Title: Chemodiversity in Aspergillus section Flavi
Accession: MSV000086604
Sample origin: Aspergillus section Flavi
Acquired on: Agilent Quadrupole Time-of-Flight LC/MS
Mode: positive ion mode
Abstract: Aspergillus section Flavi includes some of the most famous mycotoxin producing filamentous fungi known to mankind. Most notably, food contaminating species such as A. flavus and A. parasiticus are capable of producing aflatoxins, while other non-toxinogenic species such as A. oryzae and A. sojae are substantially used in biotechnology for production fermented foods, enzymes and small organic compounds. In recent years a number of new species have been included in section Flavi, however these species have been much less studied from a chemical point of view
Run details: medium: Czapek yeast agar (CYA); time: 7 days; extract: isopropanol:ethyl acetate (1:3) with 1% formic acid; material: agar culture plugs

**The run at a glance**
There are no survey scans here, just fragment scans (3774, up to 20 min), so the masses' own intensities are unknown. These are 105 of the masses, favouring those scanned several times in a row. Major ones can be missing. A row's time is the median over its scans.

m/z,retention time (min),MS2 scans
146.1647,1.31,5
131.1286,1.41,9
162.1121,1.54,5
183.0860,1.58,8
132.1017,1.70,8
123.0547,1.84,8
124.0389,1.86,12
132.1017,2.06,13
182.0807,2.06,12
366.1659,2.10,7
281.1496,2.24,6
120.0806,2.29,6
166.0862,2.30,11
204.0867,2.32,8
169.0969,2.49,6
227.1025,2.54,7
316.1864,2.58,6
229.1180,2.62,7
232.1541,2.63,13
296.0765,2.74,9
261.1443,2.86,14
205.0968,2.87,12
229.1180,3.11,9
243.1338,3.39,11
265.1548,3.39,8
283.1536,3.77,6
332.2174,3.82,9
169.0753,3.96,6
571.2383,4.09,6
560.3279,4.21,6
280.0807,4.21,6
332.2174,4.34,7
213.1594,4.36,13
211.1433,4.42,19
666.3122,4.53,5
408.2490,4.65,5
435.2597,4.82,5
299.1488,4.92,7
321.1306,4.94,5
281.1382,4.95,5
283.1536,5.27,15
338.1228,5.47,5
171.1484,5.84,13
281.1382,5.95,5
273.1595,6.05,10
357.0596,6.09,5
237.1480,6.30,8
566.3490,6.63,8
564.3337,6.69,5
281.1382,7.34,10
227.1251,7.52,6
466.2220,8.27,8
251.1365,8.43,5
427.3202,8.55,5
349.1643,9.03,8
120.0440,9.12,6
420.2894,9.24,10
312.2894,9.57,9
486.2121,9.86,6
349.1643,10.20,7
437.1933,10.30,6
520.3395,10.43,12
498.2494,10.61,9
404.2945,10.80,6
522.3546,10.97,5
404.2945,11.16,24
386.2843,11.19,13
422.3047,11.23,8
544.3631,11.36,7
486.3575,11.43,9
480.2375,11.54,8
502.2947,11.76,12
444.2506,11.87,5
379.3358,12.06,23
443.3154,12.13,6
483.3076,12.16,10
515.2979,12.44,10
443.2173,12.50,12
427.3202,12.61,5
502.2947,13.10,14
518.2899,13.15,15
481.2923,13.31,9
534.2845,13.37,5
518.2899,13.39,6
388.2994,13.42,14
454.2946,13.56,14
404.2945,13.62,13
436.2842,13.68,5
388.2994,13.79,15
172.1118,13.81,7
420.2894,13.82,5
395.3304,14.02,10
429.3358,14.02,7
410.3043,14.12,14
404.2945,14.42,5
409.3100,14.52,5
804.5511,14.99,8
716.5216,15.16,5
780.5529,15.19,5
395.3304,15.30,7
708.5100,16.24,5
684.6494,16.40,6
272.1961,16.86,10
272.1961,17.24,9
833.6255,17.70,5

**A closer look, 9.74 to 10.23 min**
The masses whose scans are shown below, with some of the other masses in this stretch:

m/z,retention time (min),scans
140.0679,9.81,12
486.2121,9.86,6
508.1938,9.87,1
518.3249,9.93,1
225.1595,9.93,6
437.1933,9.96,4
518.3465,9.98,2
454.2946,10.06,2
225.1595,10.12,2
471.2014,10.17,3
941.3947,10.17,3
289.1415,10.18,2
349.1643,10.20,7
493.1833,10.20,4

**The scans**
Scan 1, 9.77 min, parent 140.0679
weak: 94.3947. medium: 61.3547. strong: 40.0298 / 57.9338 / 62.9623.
Ion formula probably C5H11NNaO2+. A better scan would help confirm this. Much of the strong signal is not assigned to this ion.

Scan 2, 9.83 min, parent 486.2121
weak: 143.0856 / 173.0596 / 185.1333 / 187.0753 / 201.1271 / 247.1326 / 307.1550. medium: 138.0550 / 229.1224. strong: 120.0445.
Candidate ion formulas, none certain: C26H32NO8+ 0.86. If C26H32NO8+: fragment formulas: 247.1326 C15H19O3+, 229.1224 C15H17O2+, 187.0753 C12H11O2+, 138.0550 C7H8NO2+, 120.0445 C7H6NO+. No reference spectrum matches.

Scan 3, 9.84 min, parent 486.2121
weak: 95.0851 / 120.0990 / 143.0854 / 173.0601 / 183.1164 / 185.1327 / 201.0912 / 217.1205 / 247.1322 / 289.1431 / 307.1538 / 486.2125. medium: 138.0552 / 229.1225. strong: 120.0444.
Candidate ion formulas, none certain: C26H32NO8+ 0.75. If C26H32NO8+: fragment formulas: 289.1431 C17H21O4+, 247.1322 C15H19O3+, 229.1225 C15H17O2+, 185.1327 C14H17+, 173.0601 C11H9O2+, 138.0552 C7H8NO2+, 120.0444 C7H6NO+. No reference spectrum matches.

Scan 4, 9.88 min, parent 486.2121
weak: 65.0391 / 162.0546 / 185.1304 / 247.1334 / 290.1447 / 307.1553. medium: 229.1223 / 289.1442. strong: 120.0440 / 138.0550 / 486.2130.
Candidate ion formulas, none certain: C26H32NO8+ 0.77; C21H37NNaO8S+ 0.11. If C26H32NO8+: fragments: 289.1442 C17H21O4+, 247.1334 C15H19O3+, 229.1223 C15H17O2+, 138.0550 C7H8NO2+, 120.0440 C7H6NO+. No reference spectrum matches.

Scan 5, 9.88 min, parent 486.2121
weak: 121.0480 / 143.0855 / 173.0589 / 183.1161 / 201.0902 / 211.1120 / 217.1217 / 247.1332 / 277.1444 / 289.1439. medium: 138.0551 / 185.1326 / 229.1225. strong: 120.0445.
Candidate ion formulas, none certain: C26H32NO8+ 0.76. If C26H32NO8+: peaks explained: 289.1439 C17H21O4+, 247.1332 C15H19O3+, 229.1225 C15H17O2+, 185.1326 C14H17+, 138.0551 C7H8NO2+, 120.0445 C7H6NO+. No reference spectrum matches.

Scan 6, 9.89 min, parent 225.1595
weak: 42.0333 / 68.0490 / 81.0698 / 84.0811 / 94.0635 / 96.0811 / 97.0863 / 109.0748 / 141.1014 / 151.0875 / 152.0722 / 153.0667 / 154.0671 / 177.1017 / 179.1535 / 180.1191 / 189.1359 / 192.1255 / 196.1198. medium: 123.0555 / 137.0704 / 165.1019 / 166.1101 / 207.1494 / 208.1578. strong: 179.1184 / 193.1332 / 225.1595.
Composition C12H21N2O2+; not identified further. Class: Diazines.
Peak formulas, by exact mass:
  42.0333: C2H4N+
  68.0490: C4H6N+
  81.0698: C6H9+
  123.0555: C6H7N2O+
  137.0704: C7H9N2O+ loss of C5H12O
  141.1014: C7H13N2O+ loss of C5H8O
  165.1019: C9H13N2O+ loss of C3H8O
  166.1101: C9H14N2O+•
  179.1184: C10H15N2O+ loss of C2H6O
  179.1535: C11H19N2+ loss of CH2O2
  193.1332: C11H17N2O+ loss of CH4O
  207.1494: C12H19N2O+ loss of H2O
  225.1595: C12H21N2O2+ precursor

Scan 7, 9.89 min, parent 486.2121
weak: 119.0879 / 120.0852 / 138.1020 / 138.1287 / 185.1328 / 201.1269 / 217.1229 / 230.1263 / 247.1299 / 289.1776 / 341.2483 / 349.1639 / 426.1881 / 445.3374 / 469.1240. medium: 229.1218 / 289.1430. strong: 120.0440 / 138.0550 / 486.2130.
Small ions: 138.0550 C7H8NO2+. Candidate ion formulas, none certain: C21H37NNaO8S+ 0.19. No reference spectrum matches.

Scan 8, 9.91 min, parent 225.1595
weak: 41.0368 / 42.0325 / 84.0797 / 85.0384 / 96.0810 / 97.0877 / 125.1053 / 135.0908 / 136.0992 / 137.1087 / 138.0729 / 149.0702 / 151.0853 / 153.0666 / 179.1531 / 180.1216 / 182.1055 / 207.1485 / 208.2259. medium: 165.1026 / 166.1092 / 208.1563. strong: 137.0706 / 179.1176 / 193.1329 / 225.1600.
Composition C12H21N2O2+; not identified further. Class: Diazines.
Peak formulas, by exact mass:
  137.0706: C7H9N2O+ loss of C5H12O
  151.0853: C8H11N2O+ loss of C4H10O
  165.1026: C9H13N2O+ loss of C3H8O
  166.1092: C9H14N2O+•
  179.1176: C10H15N2O+ loss of C2H6O
  179.1531: C11H19N2+ loss of CH2O2
  193.1329: C11H17N2O+ loss of CH4O
  207.1485: C12H19N2O+ loss of H2O
  208.1563: C12H20N2O+•
  225.1600: C12H21N2O2+ precursor

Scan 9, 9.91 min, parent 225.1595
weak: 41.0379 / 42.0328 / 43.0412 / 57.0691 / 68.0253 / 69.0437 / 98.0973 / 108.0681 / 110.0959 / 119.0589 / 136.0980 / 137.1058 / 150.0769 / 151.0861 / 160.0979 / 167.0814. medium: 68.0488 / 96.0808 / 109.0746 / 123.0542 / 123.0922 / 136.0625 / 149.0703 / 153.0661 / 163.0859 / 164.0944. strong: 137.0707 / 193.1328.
C12H21N2O2+; most likely C12H20N2O2 as [M+H]+. No structure assigned.
Ranked candidates for C12H20N2O2 [M+H]+:
  0.50 Aspergillic acid, CCC(C)c1cnc(CC(C)C)c(=O)n1O
  0.09 3,6-di(butan-2-yl)-1-hydroxypyrazin-2-one, CCC(C)c1ncc(C(C)CC)n(O)c1=O
  0.41 not listed
Peak formulas, by exact mass:
  41.0379: C3H5+
  42.0328: C2H4N+
  57.0691: C4H9+
  68.0488: C4H6N+
  69.0437: C3H5N2+
  96.0808: C6H10N+
  110.0959: C7H12N+
  123.0542: C6H7N2O+
  123.0922: C7H11N2+
  136.0625: C7H8N2O+•
  137.0707: C7H9N2O+ loss of C5H12O
  151.0861: C8H11N2O+ loss of C4H10O
  153.0661: C7H9N2O2+ loss of C5H12
  163.0859: C9H11N2O+
  164.0944: C9H12N2O+•
  167.0814: C8H11N2O2+ loss of C4H10
  193.1328: C11H17N2O+ loss of CH4O

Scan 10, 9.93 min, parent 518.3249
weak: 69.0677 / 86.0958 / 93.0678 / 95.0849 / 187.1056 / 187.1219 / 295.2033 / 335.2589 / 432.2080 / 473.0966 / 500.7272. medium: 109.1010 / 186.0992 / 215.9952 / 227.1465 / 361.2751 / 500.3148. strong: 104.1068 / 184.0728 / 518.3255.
[M+H]+ of LPC 18:3, C26H48NO7P (rule-based lipid annotation).
Peak formulas, by exact mass:
  86.0958: C5H12N+
  95.0849: C7H11+
  104.1068: C5H14NO+
  109.1010: C8H13+
  184.0728: C5H15NO4P+
  335.2589: C21H35O3+
  500.3148: C26H47NO6P+ loss of H2O
  518.3255: C26H49NO7P+ precursor

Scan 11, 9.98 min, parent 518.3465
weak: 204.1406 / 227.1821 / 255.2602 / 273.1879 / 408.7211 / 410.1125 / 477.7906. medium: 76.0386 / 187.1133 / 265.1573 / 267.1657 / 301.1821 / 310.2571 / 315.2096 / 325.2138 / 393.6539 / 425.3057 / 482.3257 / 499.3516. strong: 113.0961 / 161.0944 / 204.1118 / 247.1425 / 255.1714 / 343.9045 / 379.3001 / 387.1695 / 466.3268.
Precursor loses 2 H2O to 482.3257. Small ions: 113.0961 C7H13O+, 76.0386 C2H6NO2+. Formula: undetermined. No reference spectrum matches.

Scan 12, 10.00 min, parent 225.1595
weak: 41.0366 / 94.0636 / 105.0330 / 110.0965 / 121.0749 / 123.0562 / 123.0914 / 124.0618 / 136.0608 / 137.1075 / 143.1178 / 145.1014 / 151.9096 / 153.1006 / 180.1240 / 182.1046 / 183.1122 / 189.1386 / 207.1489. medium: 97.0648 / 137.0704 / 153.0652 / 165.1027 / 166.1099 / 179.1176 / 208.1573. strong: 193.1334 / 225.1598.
Composition C12H21N2O2+; not identified further. Class: Diazines.
Peak formulas, by exact mass:
  97.0648: C6H9O+
  105.0330: C7H5O+
  121.0749: C7H9N2+
  123.0914: C7H11N2+
  137.0704: C7H9N2O+ loss of C5H12O
  137.1075: C8H13N2+ loss of C4H8O2
  143.1178: C7H15N2O+ loss of C5H6O
  153.0652: C7H9N2O2+ loss of C5H12
  165.1027: C9H13N2O+ loss of C3H8O
  166.1099: C9H14N2O+•
  179.1176: C10H15N2O+ loss of C2H6O
  193.1334: C11H17N2O+ loss of CH4O
  207.1489: C12H19N2O+ loss of H2O
  208.1573: C12H20N2O+•
  225.1598: C12H21N2O2+ precursor

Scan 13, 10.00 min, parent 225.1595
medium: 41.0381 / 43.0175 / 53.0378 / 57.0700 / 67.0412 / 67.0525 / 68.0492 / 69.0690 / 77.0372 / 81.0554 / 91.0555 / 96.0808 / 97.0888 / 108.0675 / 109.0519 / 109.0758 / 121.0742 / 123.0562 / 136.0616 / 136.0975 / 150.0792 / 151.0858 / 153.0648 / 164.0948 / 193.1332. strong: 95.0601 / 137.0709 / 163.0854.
C12H21N2O2+; most likely C12H20N2O2 as [M+H]+. No structure assigned.
Ranked candidates for C12H20N2O2 [M+H]+:
  0.50 Aspergillic acid, CCC(C)c1cnc(CC(C)C)c(=O)n1O
  0.09 3,6-di(butan-2-yl)-1-hydroxypyrazin-2-one, CCC(C)c1ncc(C(C)CC)n(O)c1=O
  0.41 not listed
Peak formulas, by exact mass:
  41.0381: C3H5+
  43.0175: C2H3O+
  53.0378: C4H5+
  57.0700: C4H9+
  68.0492: C4H6N+
  69.0690: C5H9+
  95.0601: C5H7N2+
  96.0808: C6H10N+
  108.0675: C6H8N2+•
  109.0519: C6H7NO+•
  109.0758: C6H9N2+
  137.0709: C7H9N2O+ loss of C5H12O
  150.0792: C8H10N2O+•
  151.0858: C8H11N2O+ loss of C4H10O
  153.0648: C7H9N2O2+ loss of C5H12
  163.0854: C9H11N2O+
  164.0948: C9H12N2O+•
  193.1332: C11H17N2O+ loss of CH4O

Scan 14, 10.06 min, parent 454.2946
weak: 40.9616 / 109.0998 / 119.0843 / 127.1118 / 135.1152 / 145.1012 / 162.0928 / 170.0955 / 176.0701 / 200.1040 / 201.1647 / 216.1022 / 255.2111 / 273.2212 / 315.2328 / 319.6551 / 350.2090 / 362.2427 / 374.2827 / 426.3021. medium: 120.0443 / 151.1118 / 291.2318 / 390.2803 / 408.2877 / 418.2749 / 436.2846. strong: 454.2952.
Ion formula probably C28H40NO4+.
Peak formulas, by exact mass:
  119.0843: C9H11+
  120.0443: C7H6NO+
  127.1118: C8H15O+
  145.1012: C11H13+
  151.1118: C10H15O+
  170.0955: C12H12N+
  176.0701: C10H10NO2+
  216.1022: C13H14NO2+
  255.2111: C19H27+
  273.2212: C19H29O+
  291.2318: C19H31O2+
  315.2328: C21H31O2+
  350.2090: C23H28NO2+
  362.2427: C22H34O4+•
  374.2827: C27H36N+ loss of CH4O4
  390.2803: C27H36NO+ loss of CH2O2 + H2O
  408.2877: C27H38NO2+ loss of CH2O2
  418.2749: C28H36NO2+ loss of 2 H2O
  436.2846: C28H38NO3+ loss of H2O
  454.2952: C28H40NO4+ precursor

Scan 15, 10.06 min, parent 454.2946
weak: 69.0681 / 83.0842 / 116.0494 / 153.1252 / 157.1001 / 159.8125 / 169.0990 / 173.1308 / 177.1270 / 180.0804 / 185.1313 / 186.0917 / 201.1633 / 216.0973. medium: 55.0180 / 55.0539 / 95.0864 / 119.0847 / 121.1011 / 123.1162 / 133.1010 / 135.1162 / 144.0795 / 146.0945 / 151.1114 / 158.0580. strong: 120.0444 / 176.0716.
Ion formula probably C28H40NO4+.
Peak formulas, by exact mass:
  55.0180: C3H3O+
  55.0539: C4H7+
  116.0494: C8H6N+
  119.0847: C9H11+
  120.0444: C7H6NO+
  121.1011: C9H13+
  123.1162: C9H15+
  133.1010: C10H13+
  135.1162: C10H15+
  151.1114: C10H15O+
  157.1001: C12H13+
  177.1270: C12H17O+
  180.0804: C13H10N+
  185.1313: C14H17+
  186.0917: C12H12NO+
  201.1633: C15H21+

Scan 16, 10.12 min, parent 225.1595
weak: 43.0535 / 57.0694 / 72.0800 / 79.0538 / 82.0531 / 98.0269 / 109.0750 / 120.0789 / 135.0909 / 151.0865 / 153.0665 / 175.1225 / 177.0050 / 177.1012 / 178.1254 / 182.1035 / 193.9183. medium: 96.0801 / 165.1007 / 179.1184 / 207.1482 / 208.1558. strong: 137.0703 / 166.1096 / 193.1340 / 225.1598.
Composition C12H21N2O2+; not identified further. Class: Diazines.
Peak formulas, by exact mass:
  57.0694: C4H9+
  79.0538: C6H7+
  96.0801: C6H10N+
  135.0909: C8H11N2+ loss of C4H10O2
  137.0703: C7H9N2O+ loss of C5H12O
  151.0865: C8H11N2O+ loss of C4H10O
  166.1096: C9H14N2O+•
  177.1012: C10H13N2O+
  179.1184: C10H15N2O+ loss of C2H6O
  193.1340: C11H17N2O+ loss of CH4O
  207.1482: C12H19N2O+ loss of H2O
  208.1558: C12H20N2O+•
  225.1598: C12H21N2O2+ precursor

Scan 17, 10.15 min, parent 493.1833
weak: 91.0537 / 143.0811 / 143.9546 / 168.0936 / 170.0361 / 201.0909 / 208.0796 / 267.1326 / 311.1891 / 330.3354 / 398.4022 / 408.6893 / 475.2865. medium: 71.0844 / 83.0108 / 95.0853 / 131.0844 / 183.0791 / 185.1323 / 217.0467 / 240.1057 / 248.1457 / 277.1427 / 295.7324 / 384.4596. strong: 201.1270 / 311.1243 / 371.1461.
Ion formula probably C26H30NaO8+.
Ranked candidates for C26H30O8 [M+Na]+:
  0.31 Astellolide A, CC(=O)OCC1(C)CCCC2(COC(C)=O)C3=C(CC(OC(=O)c4ccccc4)C12)C(=O)OC3
  0.03 CC(=O)OC1(C)CC(OC(=O)c2ccccc2)C2C(OC(=O)C2(C)OC(C)=O)C2C(C)=CCC21 (in silico)
  0.66 not listed
Peak formulas, by exact mass:
  83.0108: C2H4NaO2+
  91.0537: C7H7+
  95.0853: C7H11+
  131.0844: C10H11+
  183.0791: C13H11O+
  185.1323: C14H17+
  201.0909: C13H13O2+
  201.1270: C14H17O+
  217.0467: C10H10NaO4+
  277.1427: C16H21O4+
  311.1243: C17H20NaO4+

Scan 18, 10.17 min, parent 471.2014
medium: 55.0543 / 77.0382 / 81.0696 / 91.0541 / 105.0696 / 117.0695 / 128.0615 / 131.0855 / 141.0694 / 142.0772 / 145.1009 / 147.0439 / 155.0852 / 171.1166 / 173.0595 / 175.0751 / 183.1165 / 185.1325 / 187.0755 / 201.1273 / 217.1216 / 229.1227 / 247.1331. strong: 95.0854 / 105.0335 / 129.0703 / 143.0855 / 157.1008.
[M+H]+ of C26H30O8; a weak lead is Astellolide A, CC(=O)OCC1(C)CCCC2(COC(C)=O)C3=C(CC(OC(=O)c4ccccc4)C12)C(=O)OC3 or something close to it.
Ranked candidates for C26H30O8 [M+H]+:
  0.10 Astellolide A, CC(=O)OCC1(C)CCCC2(COC(C)=O)C3=C(CC(OC(=O)c4ccccc4)C12)C(=O)OC3
  0.90 not listed
Peak formulas, by exact mass:
  55.0543: C4H7+
  77.0382: C6H5+
  81.0696: C6H9+
  91.0541: C7H7+
  95.0854: C7H11+
  105.0335: C7H5O+
  105.0696: C8H9+
  117.0695: C9H9+
  128.0615: C10H8+•
  129.0703: C10H9+
  131.0855: C10H11+
  141.0694: C11H9+
  142.0772: C11H10+•
  143.0855: C11H11+
  145.1009: C11H13+
  147.0439: C9H7O2+
  155.0852: C12H11+
  157.1008: C12H13+
  171.1166: C13H15+
  173.0595: C11H9O2+
  175.0751: C11H11O2+
  183.1165: C14H15+
  185.1325: C14H17+
  187.0755: C12H11O2+
  201.1273: C14H17O+
  217.1216: C14H17O2+
  229.1227: C15H17O2+
  247.1331: C15H19O3+

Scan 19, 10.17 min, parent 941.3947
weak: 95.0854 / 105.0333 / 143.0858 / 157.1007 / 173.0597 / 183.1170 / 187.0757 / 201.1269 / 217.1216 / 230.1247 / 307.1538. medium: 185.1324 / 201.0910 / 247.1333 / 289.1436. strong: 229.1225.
Comes out with scan 18, and the two masses fit one molecule, C26H30O8, as [M+H]+ there and [2M+H]+ here. That would make the ion C52H61O16+.
Peak formulas, by exact mass:
  95.0854: C7H11+
  105.0333: C7H5O+
  143.0858: C11H11+
  173.0597: C11H9O2+
  183.1170: C14H15+
  185.1324: C14H17+
  187.0757: C12H11O2+
  201.0910: C13H13O2+
  217.1216: C14H17O2+
  229.1225: C15H17O2+
  247.1333: C15H19O3+
  289.1436: C17H21O4+

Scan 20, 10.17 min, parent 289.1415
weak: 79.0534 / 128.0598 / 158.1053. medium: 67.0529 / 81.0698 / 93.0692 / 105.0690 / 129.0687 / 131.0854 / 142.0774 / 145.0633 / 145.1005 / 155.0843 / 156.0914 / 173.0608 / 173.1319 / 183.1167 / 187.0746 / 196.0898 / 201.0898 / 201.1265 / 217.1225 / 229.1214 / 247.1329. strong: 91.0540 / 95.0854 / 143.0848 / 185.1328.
Ion formula probably C17H21O4+.
Peak formulas, by exact mass:
  79.0534: C6H7+
  81.0698: C6H9+
  91.0540: C7H7+
  93.0692: C7H9+
  95.0854: C7H11+
  105.0690: C8H9+
  129.0687: C10H9+
  131.0854: C10H11+
  142.0774: C11H10+•
  143.0848: C11H11+
  145.1005: C11H13+
  155.0843: C12H11+
  173.1319: C13H17+
  183.1167: C14H15+
  185.1328: C14H17+
  187.0746: C12H11O2+
  201.0898: C13H13O2+ loss of C4H8O2
  201.1265: C14H17O+ loss of C3H4O3
  217.1225: C14H17O2+ loss of C3H4O2
  229.1214: C15H17O2+ loss of C2H4O2
  247.1329: C15H19O3+ loss of C2H2O

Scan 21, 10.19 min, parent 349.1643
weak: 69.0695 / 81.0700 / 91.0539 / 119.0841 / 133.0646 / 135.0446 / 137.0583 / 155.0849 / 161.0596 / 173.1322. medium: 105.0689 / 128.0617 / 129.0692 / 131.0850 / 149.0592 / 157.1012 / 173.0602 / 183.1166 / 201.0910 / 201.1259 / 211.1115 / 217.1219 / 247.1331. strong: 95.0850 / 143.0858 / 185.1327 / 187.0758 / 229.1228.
Composition C19H25O6+; not identified further.
Peak formulas, by exact mass:
  69.0695: C5H9+
  81.0700: C6H9+
  91.0539: C7H7+
  95.0850: C7H11+
  105.0689: C8H9+
  128.0617: C10H8+•
  129.0692: C10H9+
  131.0850: C10H11+
  133.0646: C9H9O+
  135.0446: C8H7O2+
  143.0858: C11H11+
  149.0592: C9H9O2+
  155.0849: C12H11+
  157.1012: C12H13+
  161.0596: C10H9O2+
  173.0602: C11H9O2+
  173.1322: C13H17+
  183.1166: C14H15+
  185.1327: C14H17+
  187.0758: C12H11O2+
  201.0910: C13H13O2+
  201.1259: C14H17O+
  211.1115: C15H15O+
  217.1219: C14H17O2+
  229.1228: C15H17O2+
  247.1331: C15H19O3+

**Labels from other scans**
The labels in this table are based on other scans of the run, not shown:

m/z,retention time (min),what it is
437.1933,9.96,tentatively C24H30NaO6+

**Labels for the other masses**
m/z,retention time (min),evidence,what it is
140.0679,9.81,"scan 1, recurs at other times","tentatively C5H11NNaO2+ (the spectrum may be mixed) (perhaps background, or a peak's tail)"
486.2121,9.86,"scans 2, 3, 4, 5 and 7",unassigned
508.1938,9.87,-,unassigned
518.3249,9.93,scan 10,"LPC 18:3, C26H48NO7P [M+H]+"
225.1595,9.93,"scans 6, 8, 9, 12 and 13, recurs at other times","probably C12H20N2O2 [M+H]+ (perhaps background, or a peak's tail)"
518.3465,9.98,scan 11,unassigned
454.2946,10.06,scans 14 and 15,tentatively C28H40NO4+
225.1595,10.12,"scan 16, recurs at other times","C12H21N2O2+ (perhaps background, or a peak's tail)"
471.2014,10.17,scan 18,"tentatively Astellolide A or an isomer, C26H30O8 [M+H]+"
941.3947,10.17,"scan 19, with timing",probably [2M+H]+ of the molecule that gives 471.2014 (tentatively Astellolide A or an isomer)
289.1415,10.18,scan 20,tentatively C17H21O4+
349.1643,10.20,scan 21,C19H25O6+
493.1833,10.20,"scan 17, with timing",probably [M+Na]+ of the molecule that gives 471.2014 (tentatively Astellolide A or an isomer)

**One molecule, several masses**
- At 10.17 min, 3 masses probably come from one molecule, tentatively Astellolide A or an isomer (C26H30O8): 471.2014 [M+H]+, 493.1833 [M+Na]+ and 941.3947 [2M+H]+.